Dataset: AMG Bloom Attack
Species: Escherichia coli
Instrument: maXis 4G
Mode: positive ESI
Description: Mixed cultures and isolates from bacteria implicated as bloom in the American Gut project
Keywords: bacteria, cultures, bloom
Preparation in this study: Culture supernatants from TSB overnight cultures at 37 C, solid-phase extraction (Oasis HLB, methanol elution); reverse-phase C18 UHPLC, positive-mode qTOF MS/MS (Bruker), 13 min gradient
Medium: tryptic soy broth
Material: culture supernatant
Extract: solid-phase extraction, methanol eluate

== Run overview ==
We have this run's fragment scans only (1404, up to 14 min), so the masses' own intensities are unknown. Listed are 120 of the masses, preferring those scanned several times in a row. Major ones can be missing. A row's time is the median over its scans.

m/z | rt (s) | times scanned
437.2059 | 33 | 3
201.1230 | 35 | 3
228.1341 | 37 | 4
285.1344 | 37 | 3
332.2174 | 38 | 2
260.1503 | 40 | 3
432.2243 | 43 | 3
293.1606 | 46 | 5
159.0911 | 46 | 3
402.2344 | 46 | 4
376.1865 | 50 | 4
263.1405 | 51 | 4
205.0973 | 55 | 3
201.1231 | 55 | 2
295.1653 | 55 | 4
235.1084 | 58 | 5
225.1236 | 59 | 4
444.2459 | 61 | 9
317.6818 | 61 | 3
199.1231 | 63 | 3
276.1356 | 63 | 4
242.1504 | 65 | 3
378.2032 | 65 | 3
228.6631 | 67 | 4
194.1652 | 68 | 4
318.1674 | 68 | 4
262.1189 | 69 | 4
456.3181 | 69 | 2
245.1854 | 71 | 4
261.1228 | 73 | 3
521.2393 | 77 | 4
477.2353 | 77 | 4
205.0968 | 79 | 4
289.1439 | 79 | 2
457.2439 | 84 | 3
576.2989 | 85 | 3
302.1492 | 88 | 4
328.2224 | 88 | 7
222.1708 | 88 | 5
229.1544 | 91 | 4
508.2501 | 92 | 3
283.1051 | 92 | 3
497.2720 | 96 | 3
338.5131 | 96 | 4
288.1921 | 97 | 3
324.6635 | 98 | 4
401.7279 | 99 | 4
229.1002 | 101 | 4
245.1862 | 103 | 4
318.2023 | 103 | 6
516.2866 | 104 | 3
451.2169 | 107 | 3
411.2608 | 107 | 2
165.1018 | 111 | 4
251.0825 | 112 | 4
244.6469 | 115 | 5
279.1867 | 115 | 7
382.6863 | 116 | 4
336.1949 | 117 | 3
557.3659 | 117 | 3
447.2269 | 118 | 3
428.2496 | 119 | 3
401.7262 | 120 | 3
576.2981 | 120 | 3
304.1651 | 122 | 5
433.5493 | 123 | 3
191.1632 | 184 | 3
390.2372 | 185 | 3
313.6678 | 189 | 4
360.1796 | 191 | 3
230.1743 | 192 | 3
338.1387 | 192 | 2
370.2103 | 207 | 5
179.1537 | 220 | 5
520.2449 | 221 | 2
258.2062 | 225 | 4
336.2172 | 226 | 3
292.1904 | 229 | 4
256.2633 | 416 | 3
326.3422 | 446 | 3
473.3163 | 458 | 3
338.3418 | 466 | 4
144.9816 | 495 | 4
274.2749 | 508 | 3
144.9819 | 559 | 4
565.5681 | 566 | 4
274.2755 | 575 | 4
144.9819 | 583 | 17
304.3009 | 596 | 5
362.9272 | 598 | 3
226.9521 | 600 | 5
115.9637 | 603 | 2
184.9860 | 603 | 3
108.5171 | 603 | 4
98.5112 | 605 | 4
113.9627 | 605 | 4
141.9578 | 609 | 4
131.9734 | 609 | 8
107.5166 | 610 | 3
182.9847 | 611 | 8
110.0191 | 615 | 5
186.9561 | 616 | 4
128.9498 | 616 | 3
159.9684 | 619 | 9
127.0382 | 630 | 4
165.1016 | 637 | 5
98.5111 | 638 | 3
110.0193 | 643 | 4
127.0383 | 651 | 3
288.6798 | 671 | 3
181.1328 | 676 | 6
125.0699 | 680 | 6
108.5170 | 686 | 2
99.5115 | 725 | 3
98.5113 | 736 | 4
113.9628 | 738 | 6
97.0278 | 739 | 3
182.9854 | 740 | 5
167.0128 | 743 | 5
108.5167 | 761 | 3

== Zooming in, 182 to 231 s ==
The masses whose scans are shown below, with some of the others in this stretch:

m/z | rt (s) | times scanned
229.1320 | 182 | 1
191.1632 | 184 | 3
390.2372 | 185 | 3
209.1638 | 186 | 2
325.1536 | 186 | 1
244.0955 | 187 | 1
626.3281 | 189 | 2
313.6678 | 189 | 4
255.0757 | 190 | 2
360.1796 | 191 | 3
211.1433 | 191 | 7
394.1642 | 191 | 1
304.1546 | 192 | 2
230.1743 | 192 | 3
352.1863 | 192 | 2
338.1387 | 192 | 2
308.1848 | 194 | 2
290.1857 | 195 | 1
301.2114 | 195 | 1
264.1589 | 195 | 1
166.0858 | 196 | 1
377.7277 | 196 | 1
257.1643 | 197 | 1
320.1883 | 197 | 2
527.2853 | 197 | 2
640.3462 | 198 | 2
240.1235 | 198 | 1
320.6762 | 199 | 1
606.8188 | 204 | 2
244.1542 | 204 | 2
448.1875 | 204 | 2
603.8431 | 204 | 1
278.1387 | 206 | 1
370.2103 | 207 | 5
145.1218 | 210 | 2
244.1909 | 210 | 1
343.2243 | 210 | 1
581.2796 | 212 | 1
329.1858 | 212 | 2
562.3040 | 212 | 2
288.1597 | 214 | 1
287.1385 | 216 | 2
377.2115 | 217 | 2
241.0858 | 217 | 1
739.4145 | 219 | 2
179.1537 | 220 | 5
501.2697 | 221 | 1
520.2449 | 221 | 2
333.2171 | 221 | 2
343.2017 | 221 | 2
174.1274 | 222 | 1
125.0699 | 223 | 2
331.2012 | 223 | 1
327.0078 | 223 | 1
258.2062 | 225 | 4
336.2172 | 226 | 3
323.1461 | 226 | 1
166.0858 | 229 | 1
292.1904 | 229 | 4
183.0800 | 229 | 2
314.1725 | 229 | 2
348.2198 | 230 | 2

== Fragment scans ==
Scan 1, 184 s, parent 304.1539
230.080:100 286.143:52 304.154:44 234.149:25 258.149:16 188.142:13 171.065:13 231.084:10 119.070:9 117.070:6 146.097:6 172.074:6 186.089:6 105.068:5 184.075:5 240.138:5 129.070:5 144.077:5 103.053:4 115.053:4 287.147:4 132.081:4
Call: Fragments: 286.143 C17H20NO3+, 258.149 C16H20NO2+, 234.149 C14H20NO2+, 230.080 C13H12NO3+, 188.142 C13H18N+, 171.065 C8H11O4+. C17H22NO4+; most likely C17H21NO4 as [M+H]+. No structure assigned. Class: Carboxylic acids and derivatives.

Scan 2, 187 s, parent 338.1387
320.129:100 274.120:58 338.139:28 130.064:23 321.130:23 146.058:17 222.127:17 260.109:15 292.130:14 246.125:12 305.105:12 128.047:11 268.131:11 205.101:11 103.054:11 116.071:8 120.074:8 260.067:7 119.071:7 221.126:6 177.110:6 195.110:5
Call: Fragment formulas: 320.129 C20H18NO3+, 274.120 C19H16NO+, 130.064 C9H8N+. The ion is C20H20NO4+.

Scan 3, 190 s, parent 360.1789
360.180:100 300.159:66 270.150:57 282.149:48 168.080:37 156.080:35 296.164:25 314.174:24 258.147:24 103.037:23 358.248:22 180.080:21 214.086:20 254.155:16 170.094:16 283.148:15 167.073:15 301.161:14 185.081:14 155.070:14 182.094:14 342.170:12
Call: C20H26NO5+; most likely C20H25NO5 as [M+H]+. No structure assigned.

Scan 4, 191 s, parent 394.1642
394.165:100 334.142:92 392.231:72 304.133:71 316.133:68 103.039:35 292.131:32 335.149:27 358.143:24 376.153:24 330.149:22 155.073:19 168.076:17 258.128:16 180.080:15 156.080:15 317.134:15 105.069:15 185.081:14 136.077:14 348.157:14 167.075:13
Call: Precursor loses H2O to 376.153, 2 H2O to 358.143, C2H4O2 to 334.142, CH2O2 + H2O to 330.149. Fragment formulas: 358.143 C23H20NO3+, 334.142 C21H20NO3+, 316.133 C21H18NO2+, 304.133 C20H18NO2+, 292.131 C19H18NO2+, 103.039 C4H7O3+. Tentative composition C23H24NO5+.

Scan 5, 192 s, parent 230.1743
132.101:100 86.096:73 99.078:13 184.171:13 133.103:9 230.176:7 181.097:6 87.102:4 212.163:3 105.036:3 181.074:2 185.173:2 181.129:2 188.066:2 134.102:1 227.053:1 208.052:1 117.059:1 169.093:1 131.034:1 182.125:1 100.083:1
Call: C12H24NO3+; most likely C12H23NO3 as [M+H]+. No structure assigned. Class: Carboxylic acids and derivatives. A better scan would help confirm this.

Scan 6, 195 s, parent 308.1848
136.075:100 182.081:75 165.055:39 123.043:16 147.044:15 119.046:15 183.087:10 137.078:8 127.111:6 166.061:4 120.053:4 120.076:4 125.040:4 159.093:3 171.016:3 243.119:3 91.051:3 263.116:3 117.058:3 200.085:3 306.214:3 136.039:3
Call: Characteristic ions: 136.075 tyrosine immonium. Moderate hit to Tyr-C8:0, CCCCCCCC(=O)NC(Cc1ccc(O)cc1)C(=O)O; C17H25NO4 as [M+H]+. The formula is firmer than the structure. Belongs to Organic acids and derivatives / Carboxylic acids and derivatives.

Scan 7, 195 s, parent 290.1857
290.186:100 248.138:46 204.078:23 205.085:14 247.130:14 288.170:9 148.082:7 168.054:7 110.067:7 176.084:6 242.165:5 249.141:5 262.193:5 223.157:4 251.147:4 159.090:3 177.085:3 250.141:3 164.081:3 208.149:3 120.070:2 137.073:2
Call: Precursor loses C3H6 to 248.138. Assigned ions: 248.138 C13H18N3O2+, 242.165 C15H20N3+, 164.081 C8H10N3O+, 159.090 C10H11N2+. C16H24N3O2+; most likely C16H23N3O2 as [M+H]+. No structure assigned.

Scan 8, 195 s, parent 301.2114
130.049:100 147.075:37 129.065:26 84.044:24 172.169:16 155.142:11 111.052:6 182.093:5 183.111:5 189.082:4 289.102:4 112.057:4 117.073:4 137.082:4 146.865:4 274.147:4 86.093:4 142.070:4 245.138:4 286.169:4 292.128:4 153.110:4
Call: Precursor loses C5H7NO3 to 172.169. Fragment formulas: 147.075 C5H11N2O3+, 130.049 C5H8NO3+. [M+H]+ of C15H28N2O4; probably Gln-C10:0, CCCCCCCCCC(=O)NC(CCC(N)=O)C(=O)O or a near isomer. Class: Carboxylic acids and derivatives.
Candidates for C15H28N2O4 [M+H]+, with the chance of each:
  Gln-C10:0, CCCCCCCCCC(=O)NC(CCC(N)=O)C(=O)O, p=22%
  not listed, p=78%

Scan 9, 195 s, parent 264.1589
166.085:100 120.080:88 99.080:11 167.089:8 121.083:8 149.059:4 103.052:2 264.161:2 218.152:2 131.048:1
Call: Characteristic ions: 120.080 phenylalanine immonium. C15H21NO3, seen as [M+H]+. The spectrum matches Phe-C6:0, CCCCCC(=O)NC(Cc1ccccc1)C(=O)O (MSI level 2).

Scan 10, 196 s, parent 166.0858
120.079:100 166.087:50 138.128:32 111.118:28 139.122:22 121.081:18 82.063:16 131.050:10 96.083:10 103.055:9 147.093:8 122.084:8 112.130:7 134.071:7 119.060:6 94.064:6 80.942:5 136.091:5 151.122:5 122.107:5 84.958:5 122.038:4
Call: The ion is C9H12NO2+. May be an in-source fragment.

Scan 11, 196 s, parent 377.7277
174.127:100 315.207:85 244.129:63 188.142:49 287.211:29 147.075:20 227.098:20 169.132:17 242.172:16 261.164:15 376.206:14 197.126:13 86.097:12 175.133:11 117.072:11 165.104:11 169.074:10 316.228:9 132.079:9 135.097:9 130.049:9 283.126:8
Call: Small ions: 174.127 C12H16N+, 86.097 C5H12N+.

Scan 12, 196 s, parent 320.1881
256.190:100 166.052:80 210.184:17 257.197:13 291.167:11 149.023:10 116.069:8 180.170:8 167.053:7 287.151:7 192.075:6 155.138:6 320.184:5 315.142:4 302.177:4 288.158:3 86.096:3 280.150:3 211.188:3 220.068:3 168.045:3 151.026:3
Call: Fragments: 256.190 C14H26NO3+, 210.184 C13H24NO+, 166.052 C5H12NO3S+, 116.069 C5H10NO2+. C15H30NO4S+; most likely C15H29NO4S as [M+H]+. No structure assigned. Class: Carboxylic acids and derivatives.
Candidates for C15H29NO4S [M+H]+, with the chance of each:
  2-(decanoylamino)-4-methylsulfinylbutanoic acid, CCCCCCCCCC(=O)NC(CCS(C)=O)C(=O)O (in silico), p=16%
  not listed, p=84%

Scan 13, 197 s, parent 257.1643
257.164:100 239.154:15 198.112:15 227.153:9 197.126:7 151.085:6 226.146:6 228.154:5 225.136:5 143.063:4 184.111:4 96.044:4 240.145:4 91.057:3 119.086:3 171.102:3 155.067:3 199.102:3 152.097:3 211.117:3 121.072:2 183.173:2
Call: Precursor loses H2O to 239.154, CH2O to 227.153, CH4O to 225.136. Tentative composition C16H21N2O+. A better scan would help confirm this.

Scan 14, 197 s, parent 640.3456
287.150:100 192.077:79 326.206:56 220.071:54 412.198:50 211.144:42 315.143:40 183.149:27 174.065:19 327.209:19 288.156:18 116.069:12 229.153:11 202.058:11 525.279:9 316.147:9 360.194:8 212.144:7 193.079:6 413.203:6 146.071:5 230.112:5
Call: Peaks explained: 412.198 C21H26N5O4+, 220.071 C10H10N3O3+, 211.144 C11H19N2O2+, 183.149 C10H19N2O+, 174.065 C9H8N3O+, 116.069 C5H10NO2+. C32H46N7O7+; most likely C32H45N7O7 as [M+H]+. No structure assigned. Class: Carboxylic acids and derivatives.

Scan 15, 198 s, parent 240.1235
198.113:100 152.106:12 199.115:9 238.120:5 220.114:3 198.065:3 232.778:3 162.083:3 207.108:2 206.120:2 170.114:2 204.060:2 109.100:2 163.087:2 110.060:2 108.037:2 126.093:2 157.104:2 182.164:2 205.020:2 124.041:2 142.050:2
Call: Precursor loses C2H2O to 198.113. C12H18NO4+; most likely C12H17NO4 as [M+H]+. No structure assigned. A better scan would help confirm this.

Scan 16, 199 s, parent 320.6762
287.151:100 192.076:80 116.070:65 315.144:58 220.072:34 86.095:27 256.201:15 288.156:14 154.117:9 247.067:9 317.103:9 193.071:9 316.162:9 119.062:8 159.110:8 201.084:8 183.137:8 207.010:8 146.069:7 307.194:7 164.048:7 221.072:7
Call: Small ions: 116.070 C5H10NO2+, 86.095 C5H12N+. Possible markers: 86.095 (leucine or isoleucine immonium).

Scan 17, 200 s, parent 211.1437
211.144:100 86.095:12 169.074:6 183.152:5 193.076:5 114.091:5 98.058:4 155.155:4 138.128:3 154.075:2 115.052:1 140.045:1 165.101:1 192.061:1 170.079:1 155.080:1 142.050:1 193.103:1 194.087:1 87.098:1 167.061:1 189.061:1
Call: Assigned product ions: 114.091 C6H12NO+, 86.095 C5H12N+. [M+H]+ of C11H18N2O2; a weak lead is Cyclo(proline-leucine), CC(C)CC1NC(=O)C2CCCN2C1=O or something close to it. Class: Carboxylic acids and derivatives.

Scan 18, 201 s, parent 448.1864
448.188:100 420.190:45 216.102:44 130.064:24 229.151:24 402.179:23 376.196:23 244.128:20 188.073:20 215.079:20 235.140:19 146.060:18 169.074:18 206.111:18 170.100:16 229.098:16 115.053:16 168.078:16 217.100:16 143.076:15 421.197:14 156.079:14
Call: Precursor loses CO to 420.190, CH2O2 to 402.179. Tentative composition C25H26N3O5+. A better scan would help confirm this.

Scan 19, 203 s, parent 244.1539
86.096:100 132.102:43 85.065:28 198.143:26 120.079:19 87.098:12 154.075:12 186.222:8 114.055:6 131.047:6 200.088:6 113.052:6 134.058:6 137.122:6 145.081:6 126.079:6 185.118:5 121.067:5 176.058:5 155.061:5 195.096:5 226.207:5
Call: Fragments: 132.102 C6H14NO2+, 86.096 C5H12N+, 85.065 C5H9O+. The ion is C12H22NO4+. Class: Carboxylic acids and derivatives.

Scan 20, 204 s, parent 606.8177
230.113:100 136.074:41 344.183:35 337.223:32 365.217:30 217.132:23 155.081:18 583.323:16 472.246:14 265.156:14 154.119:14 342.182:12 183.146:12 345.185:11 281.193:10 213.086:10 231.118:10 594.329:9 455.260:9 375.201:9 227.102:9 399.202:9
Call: No confident match or formula.

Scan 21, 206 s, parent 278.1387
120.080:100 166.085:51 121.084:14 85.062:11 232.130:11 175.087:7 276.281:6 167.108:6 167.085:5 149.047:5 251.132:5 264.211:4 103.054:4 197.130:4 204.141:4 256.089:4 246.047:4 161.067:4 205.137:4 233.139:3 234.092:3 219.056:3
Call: Fragments: 232.130 C14H18NO2+, 167.085 C13H11+, 166.085 C9H12NO2+, 120.080 C8H10N+. C15H20NO4+; most likely C15H19NO4 as [M+H]+. No structure assigned. Class: Carboxylic acids and derivatives.
Candidates for C15H19NO4 [M+H]+, with the chance of each:
  CC(C)CC(=O)C(=O)NC(Cc1ccccc1)C(=O)O (in silico), p=7%
  2-(5-oxohexanoylamino)-3-phenylpropanoic acid, CC(=O)CCCC(=O)NC(Cc1ccccc1)C(=O)O, p=5%
  not listed, p=88%

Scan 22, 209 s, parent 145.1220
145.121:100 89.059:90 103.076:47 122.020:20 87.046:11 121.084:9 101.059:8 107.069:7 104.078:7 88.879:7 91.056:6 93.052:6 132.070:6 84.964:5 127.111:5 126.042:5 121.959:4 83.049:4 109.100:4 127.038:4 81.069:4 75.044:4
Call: Fragment formulas: 127.111 C8H15O+, 109.100 C8H13+, 103.076 C5H11O2+, 101.059 C5H9O2+, 83.049 C5H7O+, 81.069 C6H9+. C8H17O2+; most likely C8H16O2 as [M+H]+. No structure assigned.
Candidates for C8H16O2 [M+H]+, with the chance of each:
  octanoate, CCCCCCCC(=O)O, p=33%
  Hexyl acetate, CCCCCCOC(C)=O, p=13%
  Methyl heptanoate, CCCCCCC(=O)OC, p=11%
  not listed, p=43%

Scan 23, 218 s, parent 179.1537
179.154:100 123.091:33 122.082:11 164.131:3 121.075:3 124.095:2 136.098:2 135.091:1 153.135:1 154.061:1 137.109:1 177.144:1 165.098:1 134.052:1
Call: Assigned ions: 123.091 C7H11N2+, 121.075 C7H9N2+. C11H19N2+; most likely C11H18N2 as [M+H]+. No structure assigned. Class: Diazines.
Candidates for C11H18N2 [M+H]+, with the chance of each:
  Cc1cnc(C)c(CCC(C)C)n1, p=48%
  3,5-dimethyl-2-(3-methylbutyl)pyrazine, Cc1cnc(CCC(C)C)c(C)n1, p=12%
  5-Isopentyl-2,3-dimethylpyrazine, Cc1ncc(CCC(C)C)nc1C, p=4%
  not listed, p=36%

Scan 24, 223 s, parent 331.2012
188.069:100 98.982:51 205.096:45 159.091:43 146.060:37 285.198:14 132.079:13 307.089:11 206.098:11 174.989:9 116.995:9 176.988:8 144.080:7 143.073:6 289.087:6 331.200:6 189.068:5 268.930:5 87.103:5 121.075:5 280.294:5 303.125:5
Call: Peaks explained: 205.096 C11H13N2O2+, 188.069 C11H10NO2+. C19H27N2O3+; most likely C19H26N2O3 as [M+H]+. No structure assigned. Class: Carboxylic acids and derivatives.

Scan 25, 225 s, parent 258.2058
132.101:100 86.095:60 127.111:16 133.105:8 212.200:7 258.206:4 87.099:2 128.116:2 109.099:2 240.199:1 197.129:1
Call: Assigned ions: 212.200 C13H26NO+, 132.101 C6H14NO2+, 127.111 C8H15O+, 86.095 C5H12N+. C14H28NO3+; most likely C14H27NO3 as [M+H]+. No structure assigned. Class: Carboxylic acids and derivatives.
Candidates for C14H27NO3 [M+H]+, with the chance of each:
  Leu-C8:0, CCCCCCCC(=O)NC(CC(C)C)C(=O)O, p=14%
  3-methyl-2-(octanoylamino)pentanoic acid, CCCCCCCC(=O)NC(C(=O)O)C(C)CC (in silico), p=6%
  not listed, p=80%

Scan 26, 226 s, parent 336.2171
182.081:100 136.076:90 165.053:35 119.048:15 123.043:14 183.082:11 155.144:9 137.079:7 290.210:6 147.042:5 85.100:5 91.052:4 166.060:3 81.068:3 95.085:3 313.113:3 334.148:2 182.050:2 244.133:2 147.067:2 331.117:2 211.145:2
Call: Fragment formulas: 182.081 C9H12NO3+, 165.053 C9H9O3+, 155.144 C10H19O+, 136.076 C8H10NO+, 123.043 C7H7O2+, 119.048 C8H7O+. C19H29NO4, seen as [M+H]+. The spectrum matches C10:0 N-Acyl Tyrosine, CCCCCCCCCC(=O)NC(Cc1ccc(O)cc1)C(=O)O (MSI level 2). No standard was run, so an isomer is possible. (Carboxylic acids and derivatives)

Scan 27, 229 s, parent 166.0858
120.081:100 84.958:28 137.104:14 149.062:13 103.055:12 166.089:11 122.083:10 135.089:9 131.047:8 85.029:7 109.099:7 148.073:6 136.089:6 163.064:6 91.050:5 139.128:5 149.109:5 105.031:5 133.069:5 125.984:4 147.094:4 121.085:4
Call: Fragment formulas: 131.047 C9H7O+, 120.081 C8H10N+, 103.055 C8H7+, 85.029 C4H5O2+. C9H12NO2+; most likely C9H11NO2 as [M+H]+. No structure assigned.
Candidates, with the chance of each:
  Phenylalanine, NC(Cc1ccccc1)C(=O)O as [M+H]+, p=9%
  Cinnamic acid, O=C(O)C=Cc1ccccc1 as [M+NH4]+, p=4%
  not listed, p=87%

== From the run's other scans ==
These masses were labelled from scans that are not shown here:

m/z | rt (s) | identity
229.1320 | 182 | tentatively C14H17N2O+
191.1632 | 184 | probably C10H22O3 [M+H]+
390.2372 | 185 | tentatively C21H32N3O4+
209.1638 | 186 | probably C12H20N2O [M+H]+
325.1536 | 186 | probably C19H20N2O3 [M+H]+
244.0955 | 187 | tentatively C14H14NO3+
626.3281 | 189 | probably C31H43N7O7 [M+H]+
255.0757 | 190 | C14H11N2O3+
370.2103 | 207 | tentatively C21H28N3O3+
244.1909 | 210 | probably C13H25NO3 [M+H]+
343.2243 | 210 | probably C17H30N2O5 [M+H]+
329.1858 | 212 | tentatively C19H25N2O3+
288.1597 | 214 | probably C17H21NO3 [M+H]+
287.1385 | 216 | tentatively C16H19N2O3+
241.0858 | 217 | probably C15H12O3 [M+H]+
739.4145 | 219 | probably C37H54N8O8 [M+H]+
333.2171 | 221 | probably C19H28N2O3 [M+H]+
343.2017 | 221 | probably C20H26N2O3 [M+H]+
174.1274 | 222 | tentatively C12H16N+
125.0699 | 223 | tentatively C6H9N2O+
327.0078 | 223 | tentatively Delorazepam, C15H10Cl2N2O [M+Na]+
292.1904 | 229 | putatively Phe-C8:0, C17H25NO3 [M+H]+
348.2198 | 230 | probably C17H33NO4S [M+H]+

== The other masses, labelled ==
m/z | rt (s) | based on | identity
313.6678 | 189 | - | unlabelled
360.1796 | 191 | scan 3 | probably C20H25NO5 [M+H]+
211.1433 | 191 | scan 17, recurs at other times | tentatively Cyclo(proline-leucine) or an isomer, C11H18N2O2 [M+H]+ (perhaps background, or a peak's tail)
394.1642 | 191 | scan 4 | tentatively C23H24NO5+
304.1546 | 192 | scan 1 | probably C17H21NO4 [M+H]+
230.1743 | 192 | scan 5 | probably C12H23NO3 [M+H]+
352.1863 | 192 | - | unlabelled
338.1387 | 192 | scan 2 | C20H20NO4+
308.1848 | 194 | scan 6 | tentatively Tyr-C8:0 or an isomer, C17H25NO4 [M+H]+
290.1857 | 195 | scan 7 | probably C16H23N3O2 [M+H]+
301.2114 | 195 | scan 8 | likely Gln-C10:0 or an isomer, C15H28N2O4 [M+H]+
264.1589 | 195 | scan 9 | putatively Phe-C6:0, C15H21NO3 [M+H]+
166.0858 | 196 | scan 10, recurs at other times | C9H12NO2+ (perhaps background, or a peak's tail)
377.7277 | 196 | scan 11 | unlabelled
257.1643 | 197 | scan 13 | tentatively C16H21N2O+
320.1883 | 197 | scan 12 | probably C15H29NO4S [M+H]+
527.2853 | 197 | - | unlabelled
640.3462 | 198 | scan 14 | probably C32H45N7O7 [M+H]+
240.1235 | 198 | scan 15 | probably C12H17NO4 [M+H]+
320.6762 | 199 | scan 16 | unlabelled
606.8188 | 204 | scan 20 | unlabelled
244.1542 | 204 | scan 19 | C12H22NO4+
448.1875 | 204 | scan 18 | tentatively C25H26N3O5+
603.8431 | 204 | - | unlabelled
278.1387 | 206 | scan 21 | probably C15H19NO4 [M+H]+
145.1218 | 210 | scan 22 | probably C8H16O2 [M+H]+
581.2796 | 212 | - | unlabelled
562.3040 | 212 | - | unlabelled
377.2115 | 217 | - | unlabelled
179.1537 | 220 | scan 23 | probably C11H18N2 [M+H]+
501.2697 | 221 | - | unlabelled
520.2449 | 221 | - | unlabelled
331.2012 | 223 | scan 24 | probably C19H26N2O3 [M+H]+
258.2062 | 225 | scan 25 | probably C14H27NO3 [M+H]+
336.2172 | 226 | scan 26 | putatively C10:0 N-Acyl Tyrosine, C19H29NO4 [M+H]+
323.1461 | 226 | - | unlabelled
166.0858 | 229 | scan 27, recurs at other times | probably C9H11NO2 [M+H]+ (perhaps background, or a peak's tail)
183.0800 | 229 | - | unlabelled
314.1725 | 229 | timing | probably [M+Na]+ of the molecule that gives 292.1904 (putatively Phe-C8:0)

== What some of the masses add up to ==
- At 229 s, 2 masses probably come from one molecule, putatively Phe-C8:0 (C17H25NO3): 292.1904 [M+H]+ and 314.1725 [M+Na]+.